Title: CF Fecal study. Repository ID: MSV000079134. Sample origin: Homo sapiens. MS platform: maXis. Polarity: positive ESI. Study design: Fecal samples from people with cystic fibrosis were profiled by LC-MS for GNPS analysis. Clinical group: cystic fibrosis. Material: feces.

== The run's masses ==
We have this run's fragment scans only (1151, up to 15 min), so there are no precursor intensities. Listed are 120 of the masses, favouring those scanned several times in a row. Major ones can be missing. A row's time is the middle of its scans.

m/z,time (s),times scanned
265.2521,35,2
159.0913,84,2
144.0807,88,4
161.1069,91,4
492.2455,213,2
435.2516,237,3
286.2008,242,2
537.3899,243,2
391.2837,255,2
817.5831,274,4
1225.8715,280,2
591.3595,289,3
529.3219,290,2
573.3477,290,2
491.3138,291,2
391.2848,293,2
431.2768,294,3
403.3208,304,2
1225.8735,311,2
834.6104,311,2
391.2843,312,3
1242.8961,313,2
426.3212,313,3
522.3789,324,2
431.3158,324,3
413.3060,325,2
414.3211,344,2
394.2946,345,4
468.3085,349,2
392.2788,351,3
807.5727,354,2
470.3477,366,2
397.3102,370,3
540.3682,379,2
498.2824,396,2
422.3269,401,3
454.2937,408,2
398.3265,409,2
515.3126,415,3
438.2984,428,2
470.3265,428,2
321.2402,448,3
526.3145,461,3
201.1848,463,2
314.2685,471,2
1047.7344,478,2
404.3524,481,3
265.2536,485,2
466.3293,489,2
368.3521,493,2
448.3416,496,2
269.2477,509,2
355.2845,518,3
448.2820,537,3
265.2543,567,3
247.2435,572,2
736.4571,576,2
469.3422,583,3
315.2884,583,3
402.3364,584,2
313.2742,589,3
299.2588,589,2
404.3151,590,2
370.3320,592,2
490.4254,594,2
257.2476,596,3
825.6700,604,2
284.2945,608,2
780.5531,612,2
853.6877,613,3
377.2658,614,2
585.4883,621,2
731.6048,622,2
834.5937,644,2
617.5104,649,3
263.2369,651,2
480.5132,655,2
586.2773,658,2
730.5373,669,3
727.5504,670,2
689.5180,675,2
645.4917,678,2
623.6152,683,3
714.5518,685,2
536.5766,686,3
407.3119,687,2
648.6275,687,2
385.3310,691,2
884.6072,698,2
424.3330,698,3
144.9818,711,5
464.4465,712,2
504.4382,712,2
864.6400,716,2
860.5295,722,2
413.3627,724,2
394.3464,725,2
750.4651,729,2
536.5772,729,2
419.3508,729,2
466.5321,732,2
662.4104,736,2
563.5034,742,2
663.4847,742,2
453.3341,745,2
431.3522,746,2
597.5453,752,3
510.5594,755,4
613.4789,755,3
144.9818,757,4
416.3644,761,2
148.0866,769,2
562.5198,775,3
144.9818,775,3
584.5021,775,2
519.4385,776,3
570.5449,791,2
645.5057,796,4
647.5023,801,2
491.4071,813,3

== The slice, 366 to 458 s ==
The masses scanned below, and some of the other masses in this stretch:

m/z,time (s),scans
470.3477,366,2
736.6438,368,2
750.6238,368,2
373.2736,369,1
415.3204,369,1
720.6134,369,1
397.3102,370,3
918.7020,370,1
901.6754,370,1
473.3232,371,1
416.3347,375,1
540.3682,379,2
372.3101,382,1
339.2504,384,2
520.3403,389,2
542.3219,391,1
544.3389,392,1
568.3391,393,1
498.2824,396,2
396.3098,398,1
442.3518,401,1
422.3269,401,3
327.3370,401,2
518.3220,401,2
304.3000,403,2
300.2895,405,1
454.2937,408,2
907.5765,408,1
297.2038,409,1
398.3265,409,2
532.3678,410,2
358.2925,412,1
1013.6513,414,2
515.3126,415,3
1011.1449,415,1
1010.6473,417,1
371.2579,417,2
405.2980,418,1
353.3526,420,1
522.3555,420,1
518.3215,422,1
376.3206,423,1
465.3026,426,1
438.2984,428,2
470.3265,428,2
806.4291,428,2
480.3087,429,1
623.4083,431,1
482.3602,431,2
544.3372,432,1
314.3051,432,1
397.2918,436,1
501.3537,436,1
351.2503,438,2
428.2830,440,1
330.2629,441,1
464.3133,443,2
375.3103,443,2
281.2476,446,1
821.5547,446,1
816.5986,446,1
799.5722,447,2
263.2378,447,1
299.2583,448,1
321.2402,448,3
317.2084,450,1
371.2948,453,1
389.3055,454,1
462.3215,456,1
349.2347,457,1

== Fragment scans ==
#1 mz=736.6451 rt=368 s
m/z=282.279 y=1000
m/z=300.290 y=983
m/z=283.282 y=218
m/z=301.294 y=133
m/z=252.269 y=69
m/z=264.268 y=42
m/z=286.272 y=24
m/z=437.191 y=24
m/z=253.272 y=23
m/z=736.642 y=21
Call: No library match. Tentative formulas, best first: C45H86NO6+, score 0.77. If right, neutral C45H82O6, [M+NH4]+. Under C45H86NO6+: fragments: 300.290 C18H38NO2+, 282.279 C18H36NO+, 264.268 C18H34N+, 252.269 C17H34N+.

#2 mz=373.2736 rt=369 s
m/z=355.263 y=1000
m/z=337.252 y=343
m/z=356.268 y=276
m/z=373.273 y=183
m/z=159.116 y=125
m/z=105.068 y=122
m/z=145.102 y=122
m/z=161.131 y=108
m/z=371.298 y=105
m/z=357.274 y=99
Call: The ion is C24H37O3+. Estimated probability 1.00. Likely class: Steroids and steroid derivatives.
Fragment ions: 145.102 C11H13+; 159.116 C12H15+; 161.131 C12H17+; 337.252 C24H33O+ (2 H2O lost); 355.263 C24H35O2+ (H2O lost); 373.273 C24H37O3+ precursor

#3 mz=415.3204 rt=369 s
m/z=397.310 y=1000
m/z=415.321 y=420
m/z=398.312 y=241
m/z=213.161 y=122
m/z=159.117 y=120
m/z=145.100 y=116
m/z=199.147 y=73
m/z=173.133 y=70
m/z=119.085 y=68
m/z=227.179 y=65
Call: The ion is C27H43O3+. Estimated probability 1.00. Likely class: Steroids and steroid derivatives.
Fragment ions: 119.085 C9H11+; 145.100 C11H13+; 159.117 C12H15+; 173.133 C13H17+; 199.147 C15H19+; 227.179 C17H23+; 397.310 C27H41O2+ (H2O lost); 415.321 C27H43O3+ precursor

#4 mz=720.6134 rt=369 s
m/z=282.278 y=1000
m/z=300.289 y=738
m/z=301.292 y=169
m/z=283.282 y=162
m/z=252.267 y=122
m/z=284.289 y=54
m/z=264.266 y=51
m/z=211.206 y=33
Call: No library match. Tentative formulas, best first: C44H82NO6+, score 0.81. Under C44H82NO6+: fragment formulas: 300.289 C18H38NO2+, 282.278 C18H36NO+, 252.267 C17H34N+.

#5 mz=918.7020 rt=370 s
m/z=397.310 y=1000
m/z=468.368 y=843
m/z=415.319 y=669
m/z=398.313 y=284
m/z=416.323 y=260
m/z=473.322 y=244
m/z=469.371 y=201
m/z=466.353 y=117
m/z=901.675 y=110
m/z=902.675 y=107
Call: The ion is C54H96NO10+. This ion alone may not settle the call. Estimated probability 0.94.
Fragment ions: 397.310 C27H41O2+; 415.319 C27H43O3+; 466.353 C27H48NO5+; 468.368 C27H50NO5+; 473.322 C36H41+; 901.675 C54H93O10+ (NH3 lost)

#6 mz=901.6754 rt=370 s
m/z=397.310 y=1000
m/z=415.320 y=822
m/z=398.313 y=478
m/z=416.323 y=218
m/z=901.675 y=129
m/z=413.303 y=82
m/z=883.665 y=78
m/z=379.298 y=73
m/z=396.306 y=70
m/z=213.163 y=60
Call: The ion is C54H93O10+. Estimated probability 0.98. Likely class: Steroids and steroid derivatives.
Fragment ions: 213.163 C16H21+; 379.298 C27H39O+; 397.310 C27H41O2+; 413.303 C27H41O3+; 415.320 C27H43O3+; 883.665 C54H91O9+ (H2O lost); 901.675 C54H93O10+ precursor

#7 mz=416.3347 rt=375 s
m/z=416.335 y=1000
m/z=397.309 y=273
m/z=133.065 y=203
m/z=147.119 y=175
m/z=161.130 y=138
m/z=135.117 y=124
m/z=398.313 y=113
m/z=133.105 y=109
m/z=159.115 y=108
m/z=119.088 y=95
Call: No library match. No formula scored well. By mass alone: 135.117 C10H15+.

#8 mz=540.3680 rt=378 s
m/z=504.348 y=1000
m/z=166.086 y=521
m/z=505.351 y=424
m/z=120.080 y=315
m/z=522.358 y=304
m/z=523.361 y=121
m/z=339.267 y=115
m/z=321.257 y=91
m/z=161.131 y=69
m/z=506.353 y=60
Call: [M+H]+ of C33H49NO5: Phe-DCA, CC(CCC(=O)NC(Cc1ccccc1)C(=O)O)C1CCC2C3CCC4CC(O)CCC4(C)C3CC(O)C12C, or an isomer much like it. Estimated probability 0.91. Likely class: Steroids and steroid derivatives.
Fragment ions: 120.080 C8H10N+; 161.131 C12H17+; 166.086 C9H12NO2+; 321.257 C24H33+; 339.267 C24H35O+; 504.348 C33H46NO3+ (2 H2O lost); 522.358 C33H48NO4+ (H2O lost)

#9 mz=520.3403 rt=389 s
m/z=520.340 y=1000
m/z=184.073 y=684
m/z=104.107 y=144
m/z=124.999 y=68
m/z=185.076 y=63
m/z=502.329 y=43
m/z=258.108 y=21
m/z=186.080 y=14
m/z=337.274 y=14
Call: Lipid: LPC 18:2 (C26H50NO7P, [M+H]+).
Fragment ions: 104.107 C5H14NO+; 124.999 C2H6O4P+; 184.073 C5H15NO4P+; 502.329 C26H49NO6P+ (H2O lost); 520.340 C26H51NO7P+ precursor

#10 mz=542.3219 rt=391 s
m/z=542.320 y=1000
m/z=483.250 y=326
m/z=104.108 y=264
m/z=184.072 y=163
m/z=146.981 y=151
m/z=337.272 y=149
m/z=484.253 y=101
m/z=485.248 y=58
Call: Elutes with scan 9, and together they fit one molecule, C26H50NO7P, as [M+H]+ there and [M+Na]+ here. The ion is then C26H50NNaO7P+.
Fragment ions: 104.108 C5H14NO+; 146.981 C2H5NaO4P+; 483.250 C23H41NaO7P+ (C3H9N lost); 542.320 C26H50NNaO7P+ precursor

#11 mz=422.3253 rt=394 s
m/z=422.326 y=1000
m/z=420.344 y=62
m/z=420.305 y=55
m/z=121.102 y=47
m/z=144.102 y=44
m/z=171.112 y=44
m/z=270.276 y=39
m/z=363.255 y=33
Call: Best ion formula, uncertain: C25H44NO4+. This scan alone may not settle the call.

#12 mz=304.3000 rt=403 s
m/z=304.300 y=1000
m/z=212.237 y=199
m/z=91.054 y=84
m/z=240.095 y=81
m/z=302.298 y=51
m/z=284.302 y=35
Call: The ion is C21H38N+. Estimated probability 1.00. Likely class: Benzene and substituted derivatives.
Fragment ions: 91.054 C7H7+; 212.237 C14H30N+ (C7H8 lost)

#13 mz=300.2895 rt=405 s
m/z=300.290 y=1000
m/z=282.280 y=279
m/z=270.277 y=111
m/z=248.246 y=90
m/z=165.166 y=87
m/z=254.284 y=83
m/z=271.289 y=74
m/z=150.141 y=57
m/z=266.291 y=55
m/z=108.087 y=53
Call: Tentatively the lipid SPB 18:1;O2 (C18H37NO2, [M+H]+).

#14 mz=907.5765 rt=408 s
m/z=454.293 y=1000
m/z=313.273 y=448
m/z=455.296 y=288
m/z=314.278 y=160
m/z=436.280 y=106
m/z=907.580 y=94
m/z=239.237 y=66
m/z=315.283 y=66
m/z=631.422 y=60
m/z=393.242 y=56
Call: The ion is C42H89N2O14P2+. Estimated probability 1.00. Likely class: Glycerophospholipids.
Fragment ions: 239.237 C16H31O+; 313.273 C19H37O3+; 436.280 C21H43NO6P+; 907.580 C42H89N2O14P2+ precursor

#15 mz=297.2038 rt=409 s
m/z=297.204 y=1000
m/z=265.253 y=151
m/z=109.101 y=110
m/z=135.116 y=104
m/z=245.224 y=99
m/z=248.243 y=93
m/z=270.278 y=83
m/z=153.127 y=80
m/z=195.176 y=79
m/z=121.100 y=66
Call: The ion is C15H30NaO4+. This ion alone may not settle the call.

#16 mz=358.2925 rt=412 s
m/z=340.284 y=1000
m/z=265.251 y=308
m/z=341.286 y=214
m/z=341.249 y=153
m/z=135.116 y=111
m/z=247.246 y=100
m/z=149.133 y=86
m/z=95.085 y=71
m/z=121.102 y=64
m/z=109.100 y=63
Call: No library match. No formula scored well. By mass alone: 149.133 C11H17+, 135.116 C10H15+, 109.100 C8H13+, 95.085 C7H11+.

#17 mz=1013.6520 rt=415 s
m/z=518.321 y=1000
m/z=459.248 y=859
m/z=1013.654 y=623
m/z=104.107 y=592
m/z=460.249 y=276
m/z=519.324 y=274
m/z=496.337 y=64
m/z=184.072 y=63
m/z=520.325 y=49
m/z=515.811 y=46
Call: The ion is C48H100N2NaO14P2+. Estimated probability 0.99. Likely class: Glycerophospholipids.
Fragment ions: 104.107 C5H14NO+; 1013.654 C48H100N2NaO14P2+ precursor

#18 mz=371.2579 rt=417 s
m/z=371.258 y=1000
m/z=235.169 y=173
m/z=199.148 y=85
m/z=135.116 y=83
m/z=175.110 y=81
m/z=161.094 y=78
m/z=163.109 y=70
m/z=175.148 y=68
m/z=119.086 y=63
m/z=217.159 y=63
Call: The ion is C24H35O3+. Estimated probability 1.00.
Fragment ions: 119.086 C9H11+; 135.116 C10H15+; 175.148 C13H19+; 199.148 C15H19+; 217.159 C15H21O+; 235.169 C15H23O2+; 371.258 C24H35O3+ precursor

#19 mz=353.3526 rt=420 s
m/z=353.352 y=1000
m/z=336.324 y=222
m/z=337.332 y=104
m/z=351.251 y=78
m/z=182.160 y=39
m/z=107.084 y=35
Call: The ion is C22H45N2O+. Estimated probability 0.99.
Fragment ions: 336.324 C22H42NO+ (NH3 lost); 353.352 C22H45N2O+ precursor

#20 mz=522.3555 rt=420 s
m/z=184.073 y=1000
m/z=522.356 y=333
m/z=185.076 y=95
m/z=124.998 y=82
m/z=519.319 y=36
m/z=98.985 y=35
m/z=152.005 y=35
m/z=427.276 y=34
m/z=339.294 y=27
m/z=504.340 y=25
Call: The ion is C26H53NO7P+. Estimated probability 0.95. Likely class: Glycerophospholipids. This scan alone may not settle the call.
Fragment ions: 184.073 C5H15NO4P+; 522.356 C26H53NO7P+ precursor

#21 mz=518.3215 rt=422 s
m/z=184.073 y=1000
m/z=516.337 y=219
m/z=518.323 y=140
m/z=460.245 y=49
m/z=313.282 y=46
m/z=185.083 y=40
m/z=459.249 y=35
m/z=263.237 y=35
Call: The ion is C24H50NNaO7P+. Estimated probability 1.00. Likely class: Glycerophospholipids.
Fragment ions: 460.245 C20H40NNaO7P+ (C4H10 lost); 518.323 C24H50NNaO7P+ precursor

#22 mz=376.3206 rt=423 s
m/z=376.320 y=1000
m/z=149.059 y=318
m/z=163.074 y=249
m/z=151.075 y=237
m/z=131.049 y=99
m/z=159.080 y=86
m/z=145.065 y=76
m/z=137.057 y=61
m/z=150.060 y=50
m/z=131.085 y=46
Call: The ion is C24H42NO2+. Estimated probability 1.00. Likely class: Carboxylic acids and derivatives.
Fragment ions: 131.049 C9H7O+; 131.085 C10H11+; 145.065 C10H9O+; 149.059 C9H9O2+; 151.075 C9H11O2+; 159.080 C11H11O+; 376.320 C24H42NO2+ precursor

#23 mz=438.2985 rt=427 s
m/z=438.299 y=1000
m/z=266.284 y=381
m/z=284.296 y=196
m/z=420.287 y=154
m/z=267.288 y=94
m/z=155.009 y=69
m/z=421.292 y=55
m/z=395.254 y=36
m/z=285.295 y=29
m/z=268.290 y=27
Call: C21H44NO6P, [M+H]+: LPE O-16:1 or an isomer (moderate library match). Double-bond position and branching are not determined. Belongs to ether lysophosphatidylethanolamine.
Fragment ions: 155.009 C3H8O5P+; 266.284 C18H36N+; 284.296 C18H38NO+; 420.287 C21H43NO5P+ (H2O lost); 438.299 C21H45NO6P+ precursor

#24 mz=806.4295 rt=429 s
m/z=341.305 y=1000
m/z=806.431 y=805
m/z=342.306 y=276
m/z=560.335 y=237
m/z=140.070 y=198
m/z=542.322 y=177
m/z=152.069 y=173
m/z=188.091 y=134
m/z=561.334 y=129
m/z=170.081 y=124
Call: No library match. No formula scored well. By mass alone: 170.081 C8H12NO3+.

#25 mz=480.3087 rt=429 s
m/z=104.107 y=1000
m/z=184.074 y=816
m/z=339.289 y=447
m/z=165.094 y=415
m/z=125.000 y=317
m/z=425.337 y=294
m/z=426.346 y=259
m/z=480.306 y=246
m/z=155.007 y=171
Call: The ion is C23H47NO7P+. Estimated probability 1.00. Likely class: Glycerophospholipids.
Fragment ions: 104.107 C5H14NO+; 125.000 C2H6O4P+; 184.074 C5H15NO4P+; 339.289 C21H39O3+; 480.306 C23H47NO7P+ precursor

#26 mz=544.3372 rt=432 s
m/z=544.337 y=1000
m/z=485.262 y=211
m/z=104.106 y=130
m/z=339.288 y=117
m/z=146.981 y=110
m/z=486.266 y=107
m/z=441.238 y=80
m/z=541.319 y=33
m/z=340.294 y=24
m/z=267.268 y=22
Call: Likely formula C26H52NO7P ([M+Na]+, ion C26H52NNaO7P+). Estimated probability 0.96. Likely class: Glycerophospholipids.
Fragment ions: 104.106 C5H14NO+; 146.981 C2H5NaO4P+; 267.268 C18H35O+; 339.288 C21H39O3+; 441.238 C21H39NaO6P+; 485.262 C23H43NaO7P+ (C3H9N lost); 544.337 C26H52NNaO7P+ precursor

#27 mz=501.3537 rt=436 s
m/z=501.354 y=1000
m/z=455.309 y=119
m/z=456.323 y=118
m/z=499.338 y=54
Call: Best ion formula, uncertain: C29H50NaO5+. This ion alone may not settle the call.

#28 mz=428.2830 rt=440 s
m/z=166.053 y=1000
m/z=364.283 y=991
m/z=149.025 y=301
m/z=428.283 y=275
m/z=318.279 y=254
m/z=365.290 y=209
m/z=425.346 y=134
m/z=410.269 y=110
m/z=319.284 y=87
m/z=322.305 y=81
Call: Likely formula C23H41NO4S ([M+H]+, ion C23H42NO4S+). Estimated probability 0.97. Likely class: Carboxylic acids and derivatives.
Fragment ions: 166.053 C5H12NO3S+; 318.279 C21H36NO+; 364.283 C22H38NO3+ (CH4OS lost); 365.290 C22H39NO3+•; 428.283 C23H42NO4S+ precursor

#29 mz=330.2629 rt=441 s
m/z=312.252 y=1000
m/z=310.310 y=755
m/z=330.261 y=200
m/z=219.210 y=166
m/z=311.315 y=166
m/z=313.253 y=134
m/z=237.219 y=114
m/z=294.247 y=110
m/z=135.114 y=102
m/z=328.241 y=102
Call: Best ion formula, uncertain: C18H36NO4+. This scan alone may not settle the call.

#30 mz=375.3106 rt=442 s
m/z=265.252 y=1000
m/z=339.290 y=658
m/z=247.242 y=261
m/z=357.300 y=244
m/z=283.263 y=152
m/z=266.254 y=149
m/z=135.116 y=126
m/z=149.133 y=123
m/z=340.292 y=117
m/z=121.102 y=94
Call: The ion is C21H43O5+. Estimated probability 1.00. Likely class: Fatty Acyls.
Fragment ions: 135.116 C10H15+; 149.133 C11H17+; 247.242 C18H31+; 265.252 C18H33O+; 283.263 C18H35O2+ (C3H8O3 lost); 339.290 C21H39O3+ (2 H2O lost); 357.300 C21H41O4+ (H2O lost)

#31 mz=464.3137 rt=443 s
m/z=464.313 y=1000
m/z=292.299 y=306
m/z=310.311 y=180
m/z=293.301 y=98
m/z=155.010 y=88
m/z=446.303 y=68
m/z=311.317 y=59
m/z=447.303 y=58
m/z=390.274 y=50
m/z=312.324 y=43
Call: Likely formula C23H46NO6P ([M+H]+, ion C23H47NO6P+). Estimated probability 0.96. Likely class: Glycerophospholipids.
Ranked candidates for C23H46NO6P [M+H]+: CCCCCC=CCC=CCCCCCCCCNCCOP(=O)(O)OCC(O)CO (in silico) (0.14); not listed (0.86)
Fragment ions: 155.010 C3H8O5P+; 292.299 C20H38N+; 310.311 C20H40NO+; 446.303 C23H45NO5P+ (H2O lost); 464.313 C23H47NO6P+ precursor

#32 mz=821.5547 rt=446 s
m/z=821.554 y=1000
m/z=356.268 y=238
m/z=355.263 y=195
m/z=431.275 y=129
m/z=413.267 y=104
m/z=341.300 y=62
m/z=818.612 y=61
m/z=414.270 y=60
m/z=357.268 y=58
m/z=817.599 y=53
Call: Best ion formula, uncertain: C48H78NaO9+. Estimated probability 0.70.
Ranked candidates for C48H78O9 [M+Na]+: CC(CCC(=O)OC1CCC2(C)C(C1)CC(O)C1C2CC(O)C2(C)C(C(C)CCC(=O)O)CCC12)C1CCC2C3C(O)CC4CC(O)CCC4(C)C3CC(O)C12C (0.16); CC(CCC(=O)OC(=O)CCC(C)C1CCC2C3C(O)CC4CC(O)CCC4(C)C3CC(O)C12C)C1CCC2C3C(O)CC4CC(O)CCC4(C)C3CC(O)C12C (0.16); not listed (0.68)
Fragment ions: 355.263 C24H35O2+; 356.268 C22H37NaO2+•; 431.275 C24H40NaO5+; 821.554 C48H78NaO9+ precursor

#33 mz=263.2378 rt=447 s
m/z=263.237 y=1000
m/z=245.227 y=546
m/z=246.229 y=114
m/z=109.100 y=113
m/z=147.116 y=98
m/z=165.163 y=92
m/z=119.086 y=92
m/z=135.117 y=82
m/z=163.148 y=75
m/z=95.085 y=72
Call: The ion is C18H31O+. Estimated probability 1.00. Likely class: Fatty Acyls.
Fragment ions: 95.085 C7H11+; 109.100 C8H13+; 135.117 C10H15+; 147.116 C11H15+; 163.148 C12H19+; 165.163 C12H21+ (C6H10O lost); 245.227 C18H29+ (H2O lost); 263.237 C18H31O+ precursor

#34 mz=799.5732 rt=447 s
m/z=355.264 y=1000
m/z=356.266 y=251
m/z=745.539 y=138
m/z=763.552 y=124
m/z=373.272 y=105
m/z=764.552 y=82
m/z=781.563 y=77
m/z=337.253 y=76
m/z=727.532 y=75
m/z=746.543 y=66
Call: [M+H]+ of C48H78O9; a weak lead is CC(CCC(=O)OC1CCC2(C)C(C1)CC(O)C1C2CC(O)C2(C)C(C(C)CCC(=O)O)CCC12)C1CCC2C3C(O)CC4CC(O)CCC4(C)C3CC(O)C12C or something close to it. Estimated probability 0.52.
Ranked candidates for C48H78O9 [M+H]+: CC(CCC(=O)OC1CCC2(C)C(C1)CC(O)C1C2CC(O)C2(C)C(C(C)CCC(=O)O)CCC12)C1CCC2C3C(O)CC4CC(O)CCC4(C)C3CC(O)C12C (0.30); CC(CCC(=O)OC(=O)CCC(C)C1CCC2C3C(O)CC4CC(O)CCC4(C)C3CC(O)C12C)C1CCC2C3C(O)CC4CC(O)CCC4(C)C3CC(O)C12C (0.07); not listed (0.63)
Fragment ions: 337.253 C24H33O+; 355.264 C24H35O2+; 373.272 C24H37O3+; 727.532 C48H71O5+; 745.539 C48H73O6+ (3 H2O lost); 763.552 C48H75O7+ (2 H2O lost); 781.563 C48H77O8+ (H2O lost)

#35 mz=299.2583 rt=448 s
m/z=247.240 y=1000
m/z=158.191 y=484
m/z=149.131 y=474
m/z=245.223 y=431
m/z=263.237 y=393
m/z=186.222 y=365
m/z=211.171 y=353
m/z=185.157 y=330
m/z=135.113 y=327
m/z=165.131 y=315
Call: Likely formula C18H34O3 ([M+H]+, ion C18H35O3+).

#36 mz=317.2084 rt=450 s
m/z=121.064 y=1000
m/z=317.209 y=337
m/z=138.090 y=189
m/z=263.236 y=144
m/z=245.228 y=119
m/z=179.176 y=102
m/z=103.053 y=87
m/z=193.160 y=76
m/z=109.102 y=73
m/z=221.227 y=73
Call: Likely formula C18H30O3 ([M+Na]+, ion C18H30NaO3+). This ion alone may not settle the call. Estimated probability 0.75.
Fragment ions: 109.102 C8H13+; 121.064 C8H9O+; 221.227 C16H29+ (C2HNaO3 lost); 317.209 C18H30NaO3+ precursor

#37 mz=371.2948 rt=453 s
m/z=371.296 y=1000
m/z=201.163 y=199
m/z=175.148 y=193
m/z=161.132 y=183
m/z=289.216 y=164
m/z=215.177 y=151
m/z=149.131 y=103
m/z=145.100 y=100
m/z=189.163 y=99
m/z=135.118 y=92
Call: The ion is C25H39O2+. Estimated probability 0.99.
Fragment ions: 145.100 C11H13+; 161.132 C12H17+; 175.148 C13H19+; 189.163 C14H21+; 201.163 C15H21+; 289.216 C19H29O2+ (C6H10 lost); 371.296 C25H39O2+ precursor

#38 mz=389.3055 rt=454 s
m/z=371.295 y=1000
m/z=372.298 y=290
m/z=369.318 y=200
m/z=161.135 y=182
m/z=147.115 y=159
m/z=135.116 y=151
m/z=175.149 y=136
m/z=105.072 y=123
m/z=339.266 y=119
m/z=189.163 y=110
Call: The ion is C25H41O3+. Estimated probability 0.98. Likely class: Steroids and steroid derivatives. This scan alone may not settle the call.
Ranked candidates for C25H42O4 [M+H-H2O]+: Methyl Deoxycholate, COC(=O)CCC(C)C1CCC2C3CCC4CC(O)CCC4(C)C3CC(O)C12C (0.20); COC1CCC2(C)C(CCC3C2CC(O)C2(C)C(C(C)CCC(=O)O)CCC32)C1 (0.03); not listed (0.77)
Fragment ions: 135.116 C10H15+; 175.149 C13H19+; 189.163 C14H21+; 339.266 C24H35O+; 371.295 C25H39O2+ (H2O lost)

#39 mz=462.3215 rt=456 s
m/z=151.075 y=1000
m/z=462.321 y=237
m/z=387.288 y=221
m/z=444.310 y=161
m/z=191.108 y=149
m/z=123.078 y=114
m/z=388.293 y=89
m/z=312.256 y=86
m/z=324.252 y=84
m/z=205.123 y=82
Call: Likely formula C27H43NO5 ([M+H]+, ion C27H44NO5+). Estimated probability 0.97.
Ranked candidates for C27H43NO5 [M+H]+: Cc1c(O)cc2c(c1C)OC(C)(CCCC(C)CCCC(C)CCC(=O)NCC(=O)O)CC2 (in silico) (0.20); not listed (0.80)
Fragment ions: 151.075 C9H11O2+; 205.123 C13H17O2+; 324.252 C19H34NO3+; 387.288 C25H39O3+ (C2H5NO2 lost); 444.310 C27H42NO4+ (H2O lost); 462.321 C27H44NO5+ precursor

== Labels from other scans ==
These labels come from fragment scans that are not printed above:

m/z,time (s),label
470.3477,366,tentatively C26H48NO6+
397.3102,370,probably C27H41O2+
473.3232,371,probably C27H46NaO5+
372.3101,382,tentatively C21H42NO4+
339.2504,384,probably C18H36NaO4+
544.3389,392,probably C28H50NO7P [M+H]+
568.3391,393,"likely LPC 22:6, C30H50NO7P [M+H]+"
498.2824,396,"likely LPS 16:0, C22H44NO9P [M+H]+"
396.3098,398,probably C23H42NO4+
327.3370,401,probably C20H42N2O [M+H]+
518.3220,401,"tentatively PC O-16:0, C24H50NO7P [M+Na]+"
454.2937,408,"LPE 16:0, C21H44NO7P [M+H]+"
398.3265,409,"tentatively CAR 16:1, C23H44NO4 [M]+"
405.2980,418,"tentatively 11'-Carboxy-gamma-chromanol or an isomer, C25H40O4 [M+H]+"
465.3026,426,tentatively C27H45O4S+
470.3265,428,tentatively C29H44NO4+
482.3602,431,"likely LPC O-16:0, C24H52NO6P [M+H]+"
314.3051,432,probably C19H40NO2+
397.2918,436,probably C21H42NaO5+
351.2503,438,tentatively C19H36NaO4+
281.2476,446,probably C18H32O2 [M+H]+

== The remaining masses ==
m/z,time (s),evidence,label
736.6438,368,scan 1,no label
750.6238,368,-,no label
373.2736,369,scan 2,C24H37O3+
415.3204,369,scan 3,C27H43O3+
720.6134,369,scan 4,no label
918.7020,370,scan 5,probably C54H96NO10+
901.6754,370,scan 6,C54H93O10+
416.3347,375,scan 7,no label
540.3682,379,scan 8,"Phe-DCA or an isomer, C33H49NO5 [M+H]+"
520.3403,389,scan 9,"LPC 18:2, C26H50NO7P [M+H]+"
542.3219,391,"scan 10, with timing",probably [M+Na]+ of the molecule that gives 520.3403 (LPC 18:2)
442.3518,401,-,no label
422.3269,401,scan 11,tentatively C25H44NO4+
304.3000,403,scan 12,C21H38N+
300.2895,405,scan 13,"tentatively SPB 18:1;O2, C18H37NO2 [M+H]+"
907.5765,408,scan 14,C42H89N2O14P2+
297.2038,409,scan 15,probably C15H30NaO4+
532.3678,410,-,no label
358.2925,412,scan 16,no label
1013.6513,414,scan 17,C48H100N2NaO14P2+
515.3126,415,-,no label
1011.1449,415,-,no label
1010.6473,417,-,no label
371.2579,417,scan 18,C24H35O3+
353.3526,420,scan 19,C22H45N2O+
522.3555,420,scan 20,probably C26H53NO7P+
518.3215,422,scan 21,C24H50NNaO7P+
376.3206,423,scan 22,C24H42NO2+
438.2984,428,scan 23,"tentatively LPE O-16:1 or an isomer, C21H44NO6P [M+H]+"
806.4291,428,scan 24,no label
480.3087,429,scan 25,C23H47NO7P+
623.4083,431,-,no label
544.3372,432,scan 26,probably C26H52NO7P [M+Na]+
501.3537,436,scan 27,tentatively C29H50NaO5+
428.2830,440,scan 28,probably C23H41NO4S [M+H]+
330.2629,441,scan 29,tentatively C18H36NO4+
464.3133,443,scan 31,probably C23H46NO6P [M+H]+
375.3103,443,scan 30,C21H43O5+
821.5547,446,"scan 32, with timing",probably [M+Na]+ of the molecule that gives 799.5722 (C48H78O9)
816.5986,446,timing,probably [M+NH4]+ of the molecule that gives 799.5722 (C48H78O9)
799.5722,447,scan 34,"tentatively CC(CCC(=O)OC1CCC2(C)C(C1)CC(O)C1C2CC(O)C2(C)C(C(C)CCC(=O)O)CCC12)C1CCC2C3C(O)CC4CC(O)CCC4(C)C3CC(O)C12C or an isomer, C48H78O9 [M+H]+"
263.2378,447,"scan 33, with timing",probably [M+H-2H2O]+ of the molecule that gives 299.2583 (C18H34O3)
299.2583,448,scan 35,probably C18H34O3 [M+H]+
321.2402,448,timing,probably [M+Na]+ of the molecule that gives 299.2583 (C18H34O3)
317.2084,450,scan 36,probably C18H30O3 [M+Na]+
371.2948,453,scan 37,C25H39O2+
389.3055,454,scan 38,probably C25H41O3+
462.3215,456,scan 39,probably C27H43NO5 [M+H]+
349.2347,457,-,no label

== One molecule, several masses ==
- At 389 s, 2 masses probably come from one molecule, LPC 18:2 (C26H50NO7P): 520.3403 [M+H]+ and 542.3219 [M+Na]+.
- At 447 s, 3 masses probably come from one molecule, tentatively CC(CCC(=O)OC1CCC2(C)C(C1)CC(O)C1C2CC(O)C2(C)C(C(C)CCC(=O)O)CCC12)C1CCC2C3C(O)CC4CC(O)CCC4(C)C3CC(O)C12C or an isomer (C48H78O9): 799.5722 [M+H]+, 821.5547 [M+Na]+ and 816.5986 [M+NH4]+.
- At 448 s, 3 masses probably come from one molecule, C18H34O3: 299.2583 [M+H]+, 321.2402 [M+Na]+ and 263.2378 [M+H-2H2O]+.